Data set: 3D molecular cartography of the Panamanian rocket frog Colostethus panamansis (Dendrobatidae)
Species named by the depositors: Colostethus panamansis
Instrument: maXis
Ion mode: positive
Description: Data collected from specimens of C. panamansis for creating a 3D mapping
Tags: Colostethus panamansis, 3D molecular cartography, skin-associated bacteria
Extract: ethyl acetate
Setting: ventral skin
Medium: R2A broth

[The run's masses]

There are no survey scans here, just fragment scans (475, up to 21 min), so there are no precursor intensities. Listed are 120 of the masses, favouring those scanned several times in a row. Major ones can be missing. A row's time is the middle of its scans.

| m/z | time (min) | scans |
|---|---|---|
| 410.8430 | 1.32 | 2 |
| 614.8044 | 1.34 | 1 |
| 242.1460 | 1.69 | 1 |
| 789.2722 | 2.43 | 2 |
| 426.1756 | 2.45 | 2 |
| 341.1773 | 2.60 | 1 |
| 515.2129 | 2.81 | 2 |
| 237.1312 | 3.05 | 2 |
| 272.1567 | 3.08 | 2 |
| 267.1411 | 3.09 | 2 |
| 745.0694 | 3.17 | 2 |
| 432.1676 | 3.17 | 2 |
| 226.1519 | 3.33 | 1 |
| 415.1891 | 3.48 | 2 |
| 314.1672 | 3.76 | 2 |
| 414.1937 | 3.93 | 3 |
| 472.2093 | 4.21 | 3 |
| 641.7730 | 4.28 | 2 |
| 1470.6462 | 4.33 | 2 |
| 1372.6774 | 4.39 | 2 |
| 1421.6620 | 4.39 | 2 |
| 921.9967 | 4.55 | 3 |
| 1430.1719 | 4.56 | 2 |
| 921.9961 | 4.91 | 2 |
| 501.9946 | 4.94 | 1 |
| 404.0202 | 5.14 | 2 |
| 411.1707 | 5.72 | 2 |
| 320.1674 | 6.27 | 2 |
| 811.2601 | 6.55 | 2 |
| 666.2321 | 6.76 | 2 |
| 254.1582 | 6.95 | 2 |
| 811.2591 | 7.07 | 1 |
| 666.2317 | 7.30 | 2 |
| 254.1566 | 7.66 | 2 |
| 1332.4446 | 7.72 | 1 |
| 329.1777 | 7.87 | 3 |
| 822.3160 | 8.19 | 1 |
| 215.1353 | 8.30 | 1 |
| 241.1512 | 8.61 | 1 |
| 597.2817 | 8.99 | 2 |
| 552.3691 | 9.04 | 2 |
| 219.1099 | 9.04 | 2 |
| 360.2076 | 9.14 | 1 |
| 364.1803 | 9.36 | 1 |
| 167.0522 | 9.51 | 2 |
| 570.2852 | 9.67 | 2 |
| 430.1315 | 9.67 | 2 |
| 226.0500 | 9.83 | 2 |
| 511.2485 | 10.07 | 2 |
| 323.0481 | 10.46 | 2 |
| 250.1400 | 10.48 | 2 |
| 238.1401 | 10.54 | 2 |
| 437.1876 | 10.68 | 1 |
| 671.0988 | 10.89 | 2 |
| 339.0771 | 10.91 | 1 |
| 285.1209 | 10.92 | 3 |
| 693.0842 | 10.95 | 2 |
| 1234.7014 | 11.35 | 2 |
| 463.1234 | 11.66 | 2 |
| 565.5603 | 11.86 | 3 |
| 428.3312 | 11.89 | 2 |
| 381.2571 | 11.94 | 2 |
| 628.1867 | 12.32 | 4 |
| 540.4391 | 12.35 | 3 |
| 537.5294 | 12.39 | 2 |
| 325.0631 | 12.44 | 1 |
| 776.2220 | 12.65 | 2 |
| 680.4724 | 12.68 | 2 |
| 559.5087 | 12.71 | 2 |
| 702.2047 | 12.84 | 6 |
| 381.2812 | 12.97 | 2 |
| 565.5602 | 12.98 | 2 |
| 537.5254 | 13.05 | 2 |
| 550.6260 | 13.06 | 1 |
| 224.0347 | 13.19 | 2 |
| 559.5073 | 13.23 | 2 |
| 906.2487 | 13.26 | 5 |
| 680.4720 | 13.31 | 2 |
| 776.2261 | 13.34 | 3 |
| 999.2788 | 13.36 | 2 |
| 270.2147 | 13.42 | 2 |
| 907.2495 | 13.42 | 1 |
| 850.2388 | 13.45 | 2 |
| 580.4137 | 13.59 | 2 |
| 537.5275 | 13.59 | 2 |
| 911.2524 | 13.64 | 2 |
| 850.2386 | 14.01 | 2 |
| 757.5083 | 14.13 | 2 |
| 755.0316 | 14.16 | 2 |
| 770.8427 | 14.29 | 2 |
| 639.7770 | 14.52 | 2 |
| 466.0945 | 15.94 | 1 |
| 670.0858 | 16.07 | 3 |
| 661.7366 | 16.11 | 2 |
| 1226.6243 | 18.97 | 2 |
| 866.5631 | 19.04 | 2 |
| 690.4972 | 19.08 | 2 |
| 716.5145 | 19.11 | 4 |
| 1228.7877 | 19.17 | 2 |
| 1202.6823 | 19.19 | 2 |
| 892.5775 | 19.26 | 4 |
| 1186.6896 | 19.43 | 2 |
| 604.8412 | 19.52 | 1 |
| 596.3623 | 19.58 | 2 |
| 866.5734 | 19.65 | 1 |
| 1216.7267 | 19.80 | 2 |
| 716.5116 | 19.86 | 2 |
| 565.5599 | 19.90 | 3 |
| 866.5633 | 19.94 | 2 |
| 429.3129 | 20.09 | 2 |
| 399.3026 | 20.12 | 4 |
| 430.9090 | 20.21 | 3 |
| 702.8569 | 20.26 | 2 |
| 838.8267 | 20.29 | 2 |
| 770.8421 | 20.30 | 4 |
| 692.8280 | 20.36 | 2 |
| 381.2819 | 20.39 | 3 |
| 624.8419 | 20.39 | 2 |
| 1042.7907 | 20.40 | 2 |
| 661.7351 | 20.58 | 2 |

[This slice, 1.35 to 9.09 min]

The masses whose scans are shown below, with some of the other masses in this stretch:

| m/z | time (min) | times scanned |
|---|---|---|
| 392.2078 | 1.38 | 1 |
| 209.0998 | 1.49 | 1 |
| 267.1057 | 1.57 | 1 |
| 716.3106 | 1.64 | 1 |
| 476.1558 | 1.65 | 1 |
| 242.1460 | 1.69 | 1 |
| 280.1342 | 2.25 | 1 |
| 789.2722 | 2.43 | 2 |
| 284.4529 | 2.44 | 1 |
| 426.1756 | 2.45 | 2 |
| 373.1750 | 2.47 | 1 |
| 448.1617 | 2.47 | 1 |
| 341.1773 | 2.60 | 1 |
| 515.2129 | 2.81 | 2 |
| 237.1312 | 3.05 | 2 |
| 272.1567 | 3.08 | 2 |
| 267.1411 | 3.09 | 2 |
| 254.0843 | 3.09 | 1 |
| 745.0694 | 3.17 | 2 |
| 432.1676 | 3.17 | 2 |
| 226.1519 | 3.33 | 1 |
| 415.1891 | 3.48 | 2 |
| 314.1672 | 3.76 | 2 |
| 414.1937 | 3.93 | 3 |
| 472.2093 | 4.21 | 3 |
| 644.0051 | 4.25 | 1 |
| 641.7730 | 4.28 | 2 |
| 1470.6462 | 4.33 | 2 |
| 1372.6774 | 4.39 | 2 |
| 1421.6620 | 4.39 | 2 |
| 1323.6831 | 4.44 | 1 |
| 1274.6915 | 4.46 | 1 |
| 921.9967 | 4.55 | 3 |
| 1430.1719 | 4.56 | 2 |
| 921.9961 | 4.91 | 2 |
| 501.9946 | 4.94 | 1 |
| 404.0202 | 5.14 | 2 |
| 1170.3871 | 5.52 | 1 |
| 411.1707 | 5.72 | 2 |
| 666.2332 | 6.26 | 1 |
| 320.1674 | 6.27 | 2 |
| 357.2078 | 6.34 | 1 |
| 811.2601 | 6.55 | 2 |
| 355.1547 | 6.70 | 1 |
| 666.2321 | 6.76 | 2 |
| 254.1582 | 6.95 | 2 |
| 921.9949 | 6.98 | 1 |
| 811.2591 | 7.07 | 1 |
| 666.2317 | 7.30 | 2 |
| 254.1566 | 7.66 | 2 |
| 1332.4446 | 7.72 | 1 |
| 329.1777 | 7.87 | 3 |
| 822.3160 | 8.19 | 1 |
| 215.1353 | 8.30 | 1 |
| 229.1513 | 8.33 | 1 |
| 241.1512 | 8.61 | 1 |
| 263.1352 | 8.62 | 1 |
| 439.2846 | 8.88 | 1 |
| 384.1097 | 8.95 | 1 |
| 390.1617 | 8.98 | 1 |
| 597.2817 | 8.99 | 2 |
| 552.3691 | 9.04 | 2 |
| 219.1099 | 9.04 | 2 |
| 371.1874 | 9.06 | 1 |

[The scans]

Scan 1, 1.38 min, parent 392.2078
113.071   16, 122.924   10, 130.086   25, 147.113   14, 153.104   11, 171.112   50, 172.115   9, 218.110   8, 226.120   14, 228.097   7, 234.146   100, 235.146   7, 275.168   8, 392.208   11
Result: Fragments with one fitting formula: 153.104 C8H13N2O+. Tentative formulas, best first: C22H26N5O2+, score 0.28. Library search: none.

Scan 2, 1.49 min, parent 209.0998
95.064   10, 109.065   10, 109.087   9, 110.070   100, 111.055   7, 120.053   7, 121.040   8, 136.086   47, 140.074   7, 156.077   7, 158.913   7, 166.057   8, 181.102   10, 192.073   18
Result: Precursor loses NH3 to 192.073. Tentative formulas, best first: C7H14N4NaO2+, score 0.32. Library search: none.

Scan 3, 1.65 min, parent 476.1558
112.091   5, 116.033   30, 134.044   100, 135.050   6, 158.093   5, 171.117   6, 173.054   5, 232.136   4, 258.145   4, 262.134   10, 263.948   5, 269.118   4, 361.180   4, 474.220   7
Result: Fragments with one fitting formula: 173.054 C6H9N2O4+, 116.033 C4H6NO3+. Formula: undetermined. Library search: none.

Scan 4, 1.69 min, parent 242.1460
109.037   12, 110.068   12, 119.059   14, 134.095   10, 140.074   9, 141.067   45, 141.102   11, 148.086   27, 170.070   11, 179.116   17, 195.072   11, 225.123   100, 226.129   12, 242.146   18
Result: Tentative formulas, best first: C9H21N3NaO3+, score 0.25. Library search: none.

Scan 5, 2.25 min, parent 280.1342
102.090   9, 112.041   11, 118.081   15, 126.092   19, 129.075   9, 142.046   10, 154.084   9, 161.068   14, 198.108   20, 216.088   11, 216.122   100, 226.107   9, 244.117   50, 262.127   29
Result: Precursor loses C6H10O5 to 118.081. Fragments with one fitting formula: 112.041 C5H6NO2+. Tentative formulas, best first: C11H23NO5P+, score 0.31. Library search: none.

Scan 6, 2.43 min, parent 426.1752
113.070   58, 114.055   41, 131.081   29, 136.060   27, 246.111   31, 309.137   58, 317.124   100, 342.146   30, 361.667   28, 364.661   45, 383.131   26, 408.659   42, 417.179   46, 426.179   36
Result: Precursor loses C6H12O6 to 246.111. Formula: undetermined. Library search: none.

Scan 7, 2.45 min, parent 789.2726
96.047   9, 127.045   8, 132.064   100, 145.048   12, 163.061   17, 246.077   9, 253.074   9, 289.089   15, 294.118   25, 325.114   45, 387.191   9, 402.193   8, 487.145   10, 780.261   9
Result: Fragments with one fitting formula: 132.064 C5H10NO3+. Formula: undetermined. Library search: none.

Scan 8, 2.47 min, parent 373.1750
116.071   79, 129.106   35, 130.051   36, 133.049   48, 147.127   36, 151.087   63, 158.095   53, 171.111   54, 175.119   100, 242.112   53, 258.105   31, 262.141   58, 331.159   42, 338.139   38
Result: Precursor loses H2O + NH3 to 338.139. Fragments with one fitting formula: 116.071 C5H10NO2+. Formula: undetermined. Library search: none.

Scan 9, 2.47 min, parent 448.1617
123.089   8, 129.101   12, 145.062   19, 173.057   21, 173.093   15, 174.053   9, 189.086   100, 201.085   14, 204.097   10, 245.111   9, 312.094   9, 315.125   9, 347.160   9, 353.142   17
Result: Formula: undetermined. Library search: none.

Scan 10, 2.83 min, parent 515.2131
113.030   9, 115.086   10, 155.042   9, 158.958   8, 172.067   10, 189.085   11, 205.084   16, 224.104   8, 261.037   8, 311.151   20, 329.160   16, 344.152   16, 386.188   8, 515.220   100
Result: Fragments with one fitting formula: 115.086 C5H11N2O+. Formula: undetermined. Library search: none.

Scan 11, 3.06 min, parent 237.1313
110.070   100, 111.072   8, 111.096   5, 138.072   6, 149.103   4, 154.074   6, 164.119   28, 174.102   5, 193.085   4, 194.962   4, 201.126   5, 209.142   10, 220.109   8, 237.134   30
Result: Ion C11H17N4O2+, likely [M+H]+ of C11H16N4O2; structure open.
Peaks:
  m/z 110.070 C5H8N3+
  m/z 149.103 C4H13N4O2+
  m/z 164.119 C9H14N3+
  m/z 174.102 C10H12N3+
  m/z 209.142 C10H17N4O+
  m/z 220.109 C11H14N3O2+
  m/z 237.134 C11H17N4O2+ precursor

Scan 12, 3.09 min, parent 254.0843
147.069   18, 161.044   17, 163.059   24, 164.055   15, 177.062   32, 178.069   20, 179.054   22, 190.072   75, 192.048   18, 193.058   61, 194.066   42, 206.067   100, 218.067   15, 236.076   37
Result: Precursor loses H2O to 236.076. Formula: undetermined. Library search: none.

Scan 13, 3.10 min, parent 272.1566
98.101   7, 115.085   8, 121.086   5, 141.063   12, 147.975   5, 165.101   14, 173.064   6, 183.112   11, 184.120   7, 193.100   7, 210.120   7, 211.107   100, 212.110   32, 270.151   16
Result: Fragments with one fitting formula: 121.086 C5H13O3+, 115.085 C5H11N2O+. Formula: undetermined. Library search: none.

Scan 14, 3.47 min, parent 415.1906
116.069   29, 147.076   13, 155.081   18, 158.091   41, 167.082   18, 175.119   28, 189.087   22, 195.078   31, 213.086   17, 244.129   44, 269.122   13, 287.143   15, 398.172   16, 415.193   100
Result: Fragments with one fitting formula: 116.069 C5H10NO2+. Formula: undetermined. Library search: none.

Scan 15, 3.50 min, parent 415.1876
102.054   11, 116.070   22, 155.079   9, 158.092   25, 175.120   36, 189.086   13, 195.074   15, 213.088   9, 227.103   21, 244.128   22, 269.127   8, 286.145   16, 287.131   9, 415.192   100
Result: Precursor loses C5H7NO3 to 286.145, C6H10O4 to 269.127. Fragments with one fitting formula: 116.070 C5H10NO2+, 102.054 C4H8NO2+. Formula: undetermined. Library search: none.

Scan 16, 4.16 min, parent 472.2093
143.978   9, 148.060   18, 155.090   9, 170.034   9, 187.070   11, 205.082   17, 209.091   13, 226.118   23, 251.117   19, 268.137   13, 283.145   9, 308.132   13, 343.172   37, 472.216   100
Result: Formula: undetermined. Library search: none.

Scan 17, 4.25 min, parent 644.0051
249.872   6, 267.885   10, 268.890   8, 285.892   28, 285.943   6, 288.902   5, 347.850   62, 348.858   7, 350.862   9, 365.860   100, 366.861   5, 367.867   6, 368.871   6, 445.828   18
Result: Likely inorganic or metal-containing ion.

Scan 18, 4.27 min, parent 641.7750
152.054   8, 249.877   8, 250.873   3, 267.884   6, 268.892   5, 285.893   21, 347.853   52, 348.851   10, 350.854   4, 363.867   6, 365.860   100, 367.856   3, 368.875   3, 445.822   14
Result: Likely inorganic or metal-containing ion.

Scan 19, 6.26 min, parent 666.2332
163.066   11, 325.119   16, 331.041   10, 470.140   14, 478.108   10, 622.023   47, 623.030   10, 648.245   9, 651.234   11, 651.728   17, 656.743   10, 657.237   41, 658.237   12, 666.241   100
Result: Formula: undetermined. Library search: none.

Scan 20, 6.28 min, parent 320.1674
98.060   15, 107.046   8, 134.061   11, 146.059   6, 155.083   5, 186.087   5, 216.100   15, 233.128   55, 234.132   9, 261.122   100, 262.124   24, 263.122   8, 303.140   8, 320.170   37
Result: [M+H]+ of C15H21N5O3; a weak lead is N=C(N)NCCCC1NC(=O)C(Cc2ccc(O)cc2)NC1=O or something close to it.
Peaks:
  m/z 98.060 C5H8NO+
  m/z 107.046 C2H7N2O3+
  m/z 134.061 C8H8NO+
  m/z 146.059 C9H8NO+
  m/z 155.083 C7H11N2O2+
  m/z 186.087 C7H12N3O3+
  m/z 233.128 C13H17N2O2+
  m/z 261.122 C14H17N2O3+
  m/z 320.170 C15H22N5O3+ precursor

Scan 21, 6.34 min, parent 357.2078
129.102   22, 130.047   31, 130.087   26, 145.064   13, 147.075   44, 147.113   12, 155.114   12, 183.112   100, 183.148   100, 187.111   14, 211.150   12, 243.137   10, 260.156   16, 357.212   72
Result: Precursor loses C6H10O4 to 211.150. Fragments with one fitting formula: 147.075 C5H11N2O3+. Formula: undetermined. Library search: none.

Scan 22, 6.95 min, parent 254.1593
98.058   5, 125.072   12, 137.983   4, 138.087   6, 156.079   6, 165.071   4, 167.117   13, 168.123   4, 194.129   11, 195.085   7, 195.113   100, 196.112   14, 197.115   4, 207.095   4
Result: Ion C11H20N5O2+, likely [M+H]+ of C11H19N5O2; structure open. A better scan would help confirm this.
Chance of each structure for C11H19N5O2 [M+H]+:
  Verpacamide A, NC(N)=NCCCC1NC(=O)C2CCCN2C1=O (42%)
  not listed (58%)
Peaks:
  m/z 125.072 C6H9N2O+
  m/z 167.117 C9H15N2O+
  m/z 194.129 C10H16N3O+
  m/z 195.113 C10H15N2O2+

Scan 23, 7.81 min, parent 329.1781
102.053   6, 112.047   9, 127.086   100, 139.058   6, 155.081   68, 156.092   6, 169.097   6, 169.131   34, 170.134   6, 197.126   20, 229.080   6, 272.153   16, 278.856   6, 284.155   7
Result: Ion C14H25N4O5+, likely [M+H]+ of C14H24N4O5; structure open. A better scan would help confirm this.
Chance of each structure for C14H24N4O5 [M+H]+:
  CC(C)C(NC(=O)C1CCCN1C(=O)CN)C(=O)NCC(=O)O (in silico) (12%)
  not listed (88%)
Peaks:
  m/z 127.086 C6H11N2O+
  m/z 155.081 C7H11N2O2+
  m/z 169.097 C8H13N2O2+
  m/z 229.080 C9H13N2O5+

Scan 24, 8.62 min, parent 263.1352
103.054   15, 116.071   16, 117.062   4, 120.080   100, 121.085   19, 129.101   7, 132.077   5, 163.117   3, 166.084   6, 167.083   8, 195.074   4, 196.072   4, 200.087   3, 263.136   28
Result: Fragments with one fitting formula: 116.071 C5H10NO2+. Tentative formulas, best first: C9H19N4O5+, score 0.23. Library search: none.

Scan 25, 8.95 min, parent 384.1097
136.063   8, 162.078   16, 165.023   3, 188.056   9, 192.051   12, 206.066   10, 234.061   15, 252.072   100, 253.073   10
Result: Ion C14H18N5O8+, likely [M+H]+ of C14H17N5O8; structure open.
Chance of each structure for C14H17N5O8 [M+H]+:
  S-N6-succinyladenosine, O=C(O)CC(Nc1ncnc2c1ncn2C1OC(CO)C(O)C1O)C(=O)O (22%)
  not listed (78%)

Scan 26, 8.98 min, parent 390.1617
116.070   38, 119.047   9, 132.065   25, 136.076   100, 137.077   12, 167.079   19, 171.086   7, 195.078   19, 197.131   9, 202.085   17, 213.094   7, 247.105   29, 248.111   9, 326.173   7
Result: Fragments with one fitting formula: 116.070 C5H10NO2+. Formula: undetermined. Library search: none.

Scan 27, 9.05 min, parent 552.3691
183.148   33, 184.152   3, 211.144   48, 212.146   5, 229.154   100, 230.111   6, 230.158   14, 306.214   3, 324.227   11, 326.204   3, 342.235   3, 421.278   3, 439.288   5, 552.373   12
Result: Ion C28H50N5O6+, likely [M+H]+ of C28H49N5O6; structure open. A better scan would help confirm this.
Chance of each structure for C28H49N5O6 [M+H]+:
  CC(C)CC(N)C(=O)N1CCCC1C(=O)NC(CC(C)C)C(=O)N1CCCC1C(=O)NC(CC(C)C)C(=O)O (26%)
  CCC(C)C(N)C(=O)N1CCCC1C(=O)NC(C(=O)N1CCCC1C(=O)NC(C(=O)O)C(C)CC)C(C)CC (in silico) (8%)
  not listed (66%)
Peaks:
  m/z 183.148 C10H19N2O+
  m/z 211.144 C11H19N2O2+
  m/z 229.154 C11H21N2O3+
  m/z 439.288 C22H39N4O5+
  m/z 552.373 C28H50N5O6+ precursor

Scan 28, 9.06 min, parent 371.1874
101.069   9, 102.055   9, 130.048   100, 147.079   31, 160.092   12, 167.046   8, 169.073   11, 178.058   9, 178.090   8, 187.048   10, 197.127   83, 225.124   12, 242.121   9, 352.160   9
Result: Fragments with one fitting formula: 102.055 C4H8NO2+, 101.069 C4H9N2O+. Formula: undetermined. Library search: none.

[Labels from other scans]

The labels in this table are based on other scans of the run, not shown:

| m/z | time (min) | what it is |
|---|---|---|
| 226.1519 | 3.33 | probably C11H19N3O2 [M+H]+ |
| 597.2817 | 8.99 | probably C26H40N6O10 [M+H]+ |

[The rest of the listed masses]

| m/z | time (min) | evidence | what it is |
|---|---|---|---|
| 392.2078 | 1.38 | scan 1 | unknown |
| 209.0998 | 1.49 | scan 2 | unknown |
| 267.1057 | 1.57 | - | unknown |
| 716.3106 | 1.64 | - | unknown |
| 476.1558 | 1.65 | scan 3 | unknown |
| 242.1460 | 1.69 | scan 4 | unknown |
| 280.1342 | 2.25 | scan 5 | unknown |
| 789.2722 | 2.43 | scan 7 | unknown |
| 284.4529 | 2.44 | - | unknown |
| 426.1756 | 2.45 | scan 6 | unknown |
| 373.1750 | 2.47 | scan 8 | unknown |
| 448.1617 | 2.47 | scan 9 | unknown |
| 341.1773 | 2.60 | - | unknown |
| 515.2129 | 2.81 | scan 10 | unknown |
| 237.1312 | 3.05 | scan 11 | probably C11H16N4O2 [M+H]+ |
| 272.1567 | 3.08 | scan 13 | unknown |
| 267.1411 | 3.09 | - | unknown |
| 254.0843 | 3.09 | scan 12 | unknown |
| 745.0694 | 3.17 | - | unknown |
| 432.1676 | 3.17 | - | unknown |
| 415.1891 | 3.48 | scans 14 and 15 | unknown |
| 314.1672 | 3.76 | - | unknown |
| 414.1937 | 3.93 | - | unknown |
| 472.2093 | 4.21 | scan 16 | unknown |
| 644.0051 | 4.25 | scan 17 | probably an inorganic or metal-containing ion |
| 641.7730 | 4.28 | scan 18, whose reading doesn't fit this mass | unknown |
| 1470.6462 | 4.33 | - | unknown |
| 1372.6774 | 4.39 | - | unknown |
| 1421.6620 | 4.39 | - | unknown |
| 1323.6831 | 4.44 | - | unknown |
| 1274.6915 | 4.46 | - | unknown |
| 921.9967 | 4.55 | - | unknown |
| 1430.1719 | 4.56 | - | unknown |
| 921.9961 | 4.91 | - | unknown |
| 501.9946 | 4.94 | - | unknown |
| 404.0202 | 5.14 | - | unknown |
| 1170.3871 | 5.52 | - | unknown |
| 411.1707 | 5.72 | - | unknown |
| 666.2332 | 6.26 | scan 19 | unknown |
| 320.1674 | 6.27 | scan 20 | tentatively N=C(N)NCCCC1NC(=O)C(Cc2ccc(O)cc2)NC1=O or an isomer, C15H21N5O3 [M+H]+ |
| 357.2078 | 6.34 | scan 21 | unknown |
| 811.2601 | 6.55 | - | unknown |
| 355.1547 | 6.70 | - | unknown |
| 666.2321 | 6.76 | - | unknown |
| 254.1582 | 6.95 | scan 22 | probably C11H19N5O2 [M+H]+ |
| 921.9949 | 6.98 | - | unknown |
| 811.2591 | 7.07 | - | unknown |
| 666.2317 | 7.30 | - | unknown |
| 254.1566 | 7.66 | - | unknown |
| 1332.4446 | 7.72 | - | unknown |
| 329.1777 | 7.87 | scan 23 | probably C14H24N4O5 [M+H]+ |
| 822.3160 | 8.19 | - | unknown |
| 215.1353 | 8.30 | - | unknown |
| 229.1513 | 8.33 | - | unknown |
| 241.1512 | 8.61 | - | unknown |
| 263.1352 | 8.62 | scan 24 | unknown |
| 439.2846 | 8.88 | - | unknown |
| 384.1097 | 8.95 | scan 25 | probably C14H17N5O8 [M+H]+ |
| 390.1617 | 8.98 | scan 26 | unknown |
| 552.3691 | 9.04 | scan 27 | probably C28H49N5O6 [M+H]+ |
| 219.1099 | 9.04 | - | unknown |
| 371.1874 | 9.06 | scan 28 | unknown |